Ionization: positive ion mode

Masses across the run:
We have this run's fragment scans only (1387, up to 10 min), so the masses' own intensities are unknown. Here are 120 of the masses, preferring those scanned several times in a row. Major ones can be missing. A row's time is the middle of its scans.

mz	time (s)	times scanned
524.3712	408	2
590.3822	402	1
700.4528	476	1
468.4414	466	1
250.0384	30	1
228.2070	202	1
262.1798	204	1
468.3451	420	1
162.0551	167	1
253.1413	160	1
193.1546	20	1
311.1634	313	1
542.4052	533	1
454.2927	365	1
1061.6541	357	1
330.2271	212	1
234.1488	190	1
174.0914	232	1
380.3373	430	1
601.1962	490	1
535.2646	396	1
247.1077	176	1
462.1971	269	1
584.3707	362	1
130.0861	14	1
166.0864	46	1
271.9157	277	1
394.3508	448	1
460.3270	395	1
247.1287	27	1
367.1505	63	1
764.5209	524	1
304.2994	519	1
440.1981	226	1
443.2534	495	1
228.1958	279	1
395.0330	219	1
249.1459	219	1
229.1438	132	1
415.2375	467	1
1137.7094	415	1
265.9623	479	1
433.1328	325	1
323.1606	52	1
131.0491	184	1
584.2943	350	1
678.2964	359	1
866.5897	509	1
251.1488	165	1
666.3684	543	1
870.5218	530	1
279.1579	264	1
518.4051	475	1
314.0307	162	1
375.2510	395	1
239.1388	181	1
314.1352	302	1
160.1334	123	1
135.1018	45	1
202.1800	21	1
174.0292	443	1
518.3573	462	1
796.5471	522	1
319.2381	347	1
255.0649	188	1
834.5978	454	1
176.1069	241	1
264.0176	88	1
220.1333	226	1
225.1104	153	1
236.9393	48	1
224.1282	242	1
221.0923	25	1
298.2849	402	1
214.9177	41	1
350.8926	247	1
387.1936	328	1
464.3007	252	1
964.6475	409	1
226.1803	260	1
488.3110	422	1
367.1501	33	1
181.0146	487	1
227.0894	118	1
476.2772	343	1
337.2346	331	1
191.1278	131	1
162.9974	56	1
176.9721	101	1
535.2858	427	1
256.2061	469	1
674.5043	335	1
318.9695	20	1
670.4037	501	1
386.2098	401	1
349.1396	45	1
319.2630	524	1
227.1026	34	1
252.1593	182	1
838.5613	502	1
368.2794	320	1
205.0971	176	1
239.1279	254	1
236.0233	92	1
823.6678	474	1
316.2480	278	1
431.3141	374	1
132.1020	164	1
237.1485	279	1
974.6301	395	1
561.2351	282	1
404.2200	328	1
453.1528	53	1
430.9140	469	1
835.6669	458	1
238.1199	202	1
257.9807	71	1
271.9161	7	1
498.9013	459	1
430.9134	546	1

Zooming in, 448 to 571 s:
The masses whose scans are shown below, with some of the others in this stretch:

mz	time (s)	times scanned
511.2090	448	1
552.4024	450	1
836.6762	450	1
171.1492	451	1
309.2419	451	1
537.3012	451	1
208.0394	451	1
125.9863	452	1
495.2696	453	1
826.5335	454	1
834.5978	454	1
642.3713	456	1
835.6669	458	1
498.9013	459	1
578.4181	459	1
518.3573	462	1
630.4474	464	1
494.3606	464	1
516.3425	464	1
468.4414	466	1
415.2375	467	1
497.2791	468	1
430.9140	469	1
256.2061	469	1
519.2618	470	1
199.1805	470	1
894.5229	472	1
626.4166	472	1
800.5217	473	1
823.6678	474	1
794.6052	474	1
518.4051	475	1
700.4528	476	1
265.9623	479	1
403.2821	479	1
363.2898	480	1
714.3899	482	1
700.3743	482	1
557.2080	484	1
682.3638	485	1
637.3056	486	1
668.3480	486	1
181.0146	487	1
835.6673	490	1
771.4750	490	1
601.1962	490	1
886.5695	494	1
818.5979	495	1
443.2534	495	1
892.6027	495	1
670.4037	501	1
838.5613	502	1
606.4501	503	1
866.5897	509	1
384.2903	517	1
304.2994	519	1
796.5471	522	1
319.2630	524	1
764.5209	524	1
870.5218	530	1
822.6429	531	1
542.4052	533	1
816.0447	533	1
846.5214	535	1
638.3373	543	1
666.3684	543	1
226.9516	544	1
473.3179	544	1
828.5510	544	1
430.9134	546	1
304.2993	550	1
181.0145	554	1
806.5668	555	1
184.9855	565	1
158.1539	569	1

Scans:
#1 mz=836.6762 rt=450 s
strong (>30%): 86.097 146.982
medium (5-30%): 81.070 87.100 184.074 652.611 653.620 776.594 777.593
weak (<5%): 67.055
Small ions: 86.097 C5H12N+, 81.070 C6H9+.

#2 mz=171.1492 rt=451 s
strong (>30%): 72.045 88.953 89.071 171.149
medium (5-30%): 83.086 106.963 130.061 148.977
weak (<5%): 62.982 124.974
[M+H]+ of C9H18N2O, probably 3-Cyclohexyl-1,1-dimethylurea, CN(C)C(=O)NC1CCCCC1. Confidence 0.74.
Assigned peaks: 72.045 = C3H6NO+ (loss of C6H13N); 83.086 = C6H11+ from *C1CCCCC1; 89.071 = C3H9N2O+ (loss of C6H10); 171.149 = precursor
Structure candidates for C9H18N2O [M+H]+, most likely first: 0.74 3-Cyclohexyl-1,1-dimethylurea, CN(C)C(=O)NC1CCCCC1; 0.26 other

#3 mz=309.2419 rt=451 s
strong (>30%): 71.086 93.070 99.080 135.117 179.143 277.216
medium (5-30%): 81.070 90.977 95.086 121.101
Tentatively the lipid FA 18:3;O methyl ester (C19H32O3, [M+H]+). Confidence 0.65.
Assigned peaks: 71.086 = C5H11+; 81.070 = C6H9+; 93.070 = C7H9+; 95.086 = C7H11+; 99.080 = C6H11O+; 121.101 = C9H13+; 135.117 = C10H15+; 179.143 = C12H19O+; 277.216 = C18H29O2+ (loss of CH4O)

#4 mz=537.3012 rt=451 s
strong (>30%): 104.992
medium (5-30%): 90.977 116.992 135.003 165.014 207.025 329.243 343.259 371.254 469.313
Candidate ion formulas, none certain: C26H50O7PS+ 0.09.

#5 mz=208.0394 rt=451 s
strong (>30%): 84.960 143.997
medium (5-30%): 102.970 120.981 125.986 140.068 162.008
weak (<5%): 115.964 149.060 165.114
Probably not a sample metabolite as such: calcium adduct ion, CaC7H10N3O2+. Confidence 0.80.

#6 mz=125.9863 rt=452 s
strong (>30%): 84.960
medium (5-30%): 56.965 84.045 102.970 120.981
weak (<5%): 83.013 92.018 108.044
Probably not a sample metabolite as such: calcium adduct ion, CaC3H4NO2+. Confidence 0.65.

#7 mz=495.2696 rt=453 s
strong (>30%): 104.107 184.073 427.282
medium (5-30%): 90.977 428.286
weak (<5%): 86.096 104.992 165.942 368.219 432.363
Small ions: 104.107 C5H14NO+. Candidate ion formulas, none certain: C25H39N2O8+ 0.13.

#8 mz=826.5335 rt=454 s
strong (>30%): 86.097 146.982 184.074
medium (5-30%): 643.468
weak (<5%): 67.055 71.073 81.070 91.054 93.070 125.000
Best ion formula, uncertain: C46H78NNaO8P+. Confidence 0.84. Class: Glycerophospholipids.
Assigned peaks: 86.097 = C5H12N+; 146.982 = C2H5NaO4P+

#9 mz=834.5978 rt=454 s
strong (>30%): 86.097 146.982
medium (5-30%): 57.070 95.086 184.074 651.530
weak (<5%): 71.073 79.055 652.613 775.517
C46H86NNaO8P+; most likely C46H86NO8P as [M+Na]+. No structure assigned. Confidence 0.82. Class: Glycerophospholipids.
Assigned peaks: 57.070 = C4H9+; 86.097 = C5H12N+; 95.086 = C7H11+; 146.982 = C2H5NaO4P+

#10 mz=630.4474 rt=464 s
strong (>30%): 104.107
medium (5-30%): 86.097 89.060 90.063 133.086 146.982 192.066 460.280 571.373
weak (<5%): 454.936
Tentatively the lipid LPC 24:0 (C32H66NO7P, [M+Na]+). Confidence 0.53.
Assigned peaks: 86.097 = C5H12N+; 104.107 = C5H14NO+; 146.982 = C2H5NaO4P+; 192.066 = C10H10NO3+; 460.280 = C21H44NNaO6P+; 571.373 = C29H57NaO7P+ (loss of C3H9N)

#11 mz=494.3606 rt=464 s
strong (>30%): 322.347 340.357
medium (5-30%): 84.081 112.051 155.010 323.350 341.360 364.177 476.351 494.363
Level 3: C25H52NO6P | [M+H]+ | LPE O-20:1 or isomer.
Assigned peaks: 155.010 = C3H8O5P+; 322.347 = C22H44N+; 340.357 = C22H46NO+; 476.351 = C25H51NO5P+ (loss of H2O); 494.363 = precursor

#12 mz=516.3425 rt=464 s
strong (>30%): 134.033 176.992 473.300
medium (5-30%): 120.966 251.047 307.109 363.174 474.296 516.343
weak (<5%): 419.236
Elutes with scan 11, and together they fit one molecule, C25H52NO6P, as [M+H]+ there and [M+Na]+ here. Tentatively the lipid LPE O-20:1 (C25H52NO6P, [M+Na]+). Confidence 0.68.
Assigned peaks: 176.992 = C3H7NaO5P+; 473.300 = C23H47NaO6P+ (loss of C2H5N); 474.296 = C22H46NNaO6P+ (loss of C3H6); 516.343 = precursor

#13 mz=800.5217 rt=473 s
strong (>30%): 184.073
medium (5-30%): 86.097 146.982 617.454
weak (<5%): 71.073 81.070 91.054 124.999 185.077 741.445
Best ion formula, uncertain: C44H76NNaO8P+. Confidence 0.81. Class: Glycerophospholipids.
Assigned peaks: 86.097 = C5H12N+; 146.982 = C2H5NaO4P+

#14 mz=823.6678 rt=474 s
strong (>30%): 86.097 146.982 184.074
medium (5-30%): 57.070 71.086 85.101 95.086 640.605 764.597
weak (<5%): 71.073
Best ion formula, uncertain: C46H93N2NaO6P+. Confidence 0.58.
Assigned peaks: 57.070 = C4H9+; 71.086 = C5H11+; 85.101 = C6H13+; 86.097 = C5H12N+; 95.086 = C7H11+; 146.982 = C2H5NaO4P+

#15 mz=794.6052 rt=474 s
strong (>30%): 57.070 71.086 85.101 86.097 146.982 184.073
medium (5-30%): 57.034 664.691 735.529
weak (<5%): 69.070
C46H85NO7P+; most likely C46H84NO7P as [M+H]+. No structure assigned. Confidence 0.89. Class: Glycerophospholipids. A better scan would help confirm this.
Assigned peaks: 57.034 = C3H5O+; 57.070 = C4H9+; 69.070 = C5H9+; 71.086 = C5H11+; 85.101 = C6H13+; 86.097 = C5H12N+; 184.073 = C5H15NO4P+

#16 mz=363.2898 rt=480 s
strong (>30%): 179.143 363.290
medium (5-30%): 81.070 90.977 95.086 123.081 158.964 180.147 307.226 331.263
Tentatively methyl 11-(3,4-dimethyl-5-pentylfuran-2-yl)undec-10-enoate, CCCCCc1oc(C=CCCCCCCCCC(=O)OC)c(C)c1C or a related isomer (C23H38O3, [M+H]+). Confidence 0.56. Class: Fatty Acyls.
Assigned peaks: 81.070 = C6H9+; 95.086 = C7H11+; 123.081 = C8H11O+; 179.143 = C12H19O+; 307.226 = C19H31O3+ (loss of C4H8); 331.263 = C22H35O2+ (loss of CH4O); 363.290 = precursor

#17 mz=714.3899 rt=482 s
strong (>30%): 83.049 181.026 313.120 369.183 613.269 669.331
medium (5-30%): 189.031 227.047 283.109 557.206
Mass differences fit C2H7N to 669.331. Small ions: 83.049 C5H7O+.

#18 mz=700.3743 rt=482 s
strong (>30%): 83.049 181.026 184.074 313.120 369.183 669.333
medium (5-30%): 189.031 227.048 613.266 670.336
Mass differences fit CH5N to 669.333. Small ions: 83.049 C5H7O+.

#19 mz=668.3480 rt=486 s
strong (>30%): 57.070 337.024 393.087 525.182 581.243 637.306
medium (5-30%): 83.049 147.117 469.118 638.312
Best ion formula, uncertain: C34H56NO8P2+. This ion alone may not settle the call. Confidence 0.76.
Assigned peaks: 57.070 = C4H9+; 83.049 = C5H7O+; 147.117 = C11H15+; 337.024 = C11H15O8P2+; 393.087 = C15H23O8P2+; 469.118 = C21H27O8P2+; 525.182 = C25H35O8P2+; 581.243 = C29H43O8P2+ (loss of C5H13N); 637.306 = C33H51O8P2+ (loss of CH5N)

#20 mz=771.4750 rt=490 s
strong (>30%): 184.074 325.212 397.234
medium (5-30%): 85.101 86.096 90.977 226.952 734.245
Small ions: 86.096 C5H12N+, 85.101 C6H13+.

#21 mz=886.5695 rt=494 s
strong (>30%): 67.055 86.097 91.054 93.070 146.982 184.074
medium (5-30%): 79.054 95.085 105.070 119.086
Small ions: 119.086 C9H11+, 105.070 C8H9+, 95.085 C7H11+, 93.070 C7H9+, 91.054 C7H7+, 86.097 C5H12N+, 79.054 C6H7+, 67.055 C5H7+.

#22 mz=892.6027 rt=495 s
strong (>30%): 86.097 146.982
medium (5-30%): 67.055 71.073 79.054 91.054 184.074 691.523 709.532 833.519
Best ion formula, uncertain: C48H88NNaO10P+. This ion alone may not settle the call. Confidence 0.53.
Assigned peaks: 67.055 = C5H7+; 79.054 = C6H7+; 86.097 = C5H12N+; 91.054 = C7H7+; 146.982 = C2H5NaO4P+

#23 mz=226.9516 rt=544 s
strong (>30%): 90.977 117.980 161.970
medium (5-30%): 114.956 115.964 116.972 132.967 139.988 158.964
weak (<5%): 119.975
Reads as salt cluster ion. Confidence 0.80.

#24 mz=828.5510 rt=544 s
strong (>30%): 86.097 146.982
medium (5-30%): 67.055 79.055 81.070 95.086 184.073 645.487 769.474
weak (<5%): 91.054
C46H80NNaO8P+; most likely C46H80NO8P as [M+Na]+. No structure assigned. Confidence 0.84.
Assigned peaks: 67.055 = C5H7+; 79.055 = C6H7+; 81.070 = C6H9+; 86.097 = C5H12N+; 91.054 = C7H7+; 95.086 = C7H11+; 146.982 = C2H5NaO4P+

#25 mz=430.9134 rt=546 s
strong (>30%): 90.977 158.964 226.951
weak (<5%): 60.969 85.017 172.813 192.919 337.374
Reads as salt cluster ion. Confidence 0.84.

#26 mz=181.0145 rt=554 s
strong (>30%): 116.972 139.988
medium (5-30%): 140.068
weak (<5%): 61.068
Reads as inorganic or metal-containing ion. A better scan would help confirm this. Confidence 0.78.

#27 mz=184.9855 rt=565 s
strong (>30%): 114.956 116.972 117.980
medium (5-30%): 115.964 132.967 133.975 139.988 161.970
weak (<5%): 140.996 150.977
Reads as inorganic or metal-containing ion. Confidence 0.80.

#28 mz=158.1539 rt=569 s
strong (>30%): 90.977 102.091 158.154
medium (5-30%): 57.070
C9H20NO+; most likely C9H19NO as [M+H]+. No structure assigned. Confidence 0.99.
Assigned peaks: 57.070 = C4H9+; 102.091 = C5H12NO+ (loss of C4H8); 158.154 = precursor

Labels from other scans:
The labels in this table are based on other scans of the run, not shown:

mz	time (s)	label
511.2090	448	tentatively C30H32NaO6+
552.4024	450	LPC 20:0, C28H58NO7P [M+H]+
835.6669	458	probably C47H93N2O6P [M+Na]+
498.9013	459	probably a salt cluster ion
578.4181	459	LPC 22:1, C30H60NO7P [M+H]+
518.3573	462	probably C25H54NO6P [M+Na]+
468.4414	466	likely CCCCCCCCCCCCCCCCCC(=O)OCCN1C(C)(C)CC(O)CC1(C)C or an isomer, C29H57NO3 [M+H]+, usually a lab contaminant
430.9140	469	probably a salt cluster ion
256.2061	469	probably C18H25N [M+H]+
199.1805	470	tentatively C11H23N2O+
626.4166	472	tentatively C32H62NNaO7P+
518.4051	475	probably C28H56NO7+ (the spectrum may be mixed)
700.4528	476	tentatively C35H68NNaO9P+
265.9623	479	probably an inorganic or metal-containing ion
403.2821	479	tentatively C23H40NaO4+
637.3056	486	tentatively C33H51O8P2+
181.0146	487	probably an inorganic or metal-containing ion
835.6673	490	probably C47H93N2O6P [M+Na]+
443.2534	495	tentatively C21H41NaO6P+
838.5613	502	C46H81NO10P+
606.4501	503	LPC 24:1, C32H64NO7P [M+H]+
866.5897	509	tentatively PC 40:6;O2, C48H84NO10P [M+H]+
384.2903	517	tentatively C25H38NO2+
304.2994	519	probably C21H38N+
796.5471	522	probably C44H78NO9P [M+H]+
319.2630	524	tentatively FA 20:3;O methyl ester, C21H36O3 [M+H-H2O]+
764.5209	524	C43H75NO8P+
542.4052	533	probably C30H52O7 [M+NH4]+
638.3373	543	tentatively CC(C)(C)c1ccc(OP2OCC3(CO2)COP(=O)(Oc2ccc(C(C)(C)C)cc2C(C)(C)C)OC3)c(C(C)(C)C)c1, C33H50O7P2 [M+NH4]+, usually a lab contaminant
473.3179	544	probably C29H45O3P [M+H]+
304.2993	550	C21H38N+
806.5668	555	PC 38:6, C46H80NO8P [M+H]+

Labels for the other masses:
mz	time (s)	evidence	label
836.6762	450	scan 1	unknown
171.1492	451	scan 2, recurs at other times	likely 3-Cyclohexyl-1,1-dimethylurea, C9H18N2O [M+H]+ (perhaps background, or a peak's tail)
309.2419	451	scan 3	tentatively FA 18:3;O methyl ester, C19H32O3 [M+H]+
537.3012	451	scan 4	unknown
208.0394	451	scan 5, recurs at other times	probably a calcium adduct ion (perhaps background, or a peak's tail)
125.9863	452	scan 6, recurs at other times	probably a calcium adduct ion (perhaps background, or a peak's tail)
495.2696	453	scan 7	unknown
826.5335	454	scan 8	tentatively C46H78NNaO8P+
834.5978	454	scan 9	probably C46H86NO8P [M+Na]+
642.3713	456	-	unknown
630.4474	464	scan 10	tentatively LPC 24:0, C32H66NO7P [M+Na]+
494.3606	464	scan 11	tentatively LPE O-20:1 or an isomer, C25H52NO6P [M+H]+
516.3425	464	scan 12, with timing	probably [M+Na]+ of the molecule that gives 494.3606 (tentatively LPE O-20:1 or an isomer)
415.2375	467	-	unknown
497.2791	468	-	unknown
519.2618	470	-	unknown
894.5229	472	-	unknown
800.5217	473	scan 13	tentatively C44H76NNaO8P+
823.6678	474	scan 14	tentatively C46H93N2NaO6P+
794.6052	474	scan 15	probably C46H84NO7P [M+H]+
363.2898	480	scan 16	tentatively methyl 11-(3,4-dimethyl-5-pentylfuran-2-yl)undec-10-enoate or an isomer, C23H38O3 [M+H]+
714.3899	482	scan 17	unknown
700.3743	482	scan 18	unknown
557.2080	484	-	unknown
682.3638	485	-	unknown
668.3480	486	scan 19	tentatively C34H56NO8P2+
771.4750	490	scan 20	unknown
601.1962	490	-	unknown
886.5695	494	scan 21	unknown
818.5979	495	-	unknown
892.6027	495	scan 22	tentatively C48H88NNaO10P+
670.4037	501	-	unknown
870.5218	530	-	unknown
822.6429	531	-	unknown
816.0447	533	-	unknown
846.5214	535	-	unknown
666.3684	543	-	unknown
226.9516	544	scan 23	probably a salt cluster ion
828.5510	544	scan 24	probably C46H80NO8P [M+Na]+
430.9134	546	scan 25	probably a salt cluster ion
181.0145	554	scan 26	probably an inorganic or metal-containing ion
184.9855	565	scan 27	probably an inorganic or metal-containing ion
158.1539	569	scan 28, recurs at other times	probably C9H19NO [M+H]+ (perhaps background, or a peak's tail)

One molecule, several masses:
- At 464 s, 2 masses probably come from one molecule, tentatively LPE O-20:1 or an isomer (C25H52NO6P): 494.3606 [M+H]+ and 516.3425 [M+Na]+.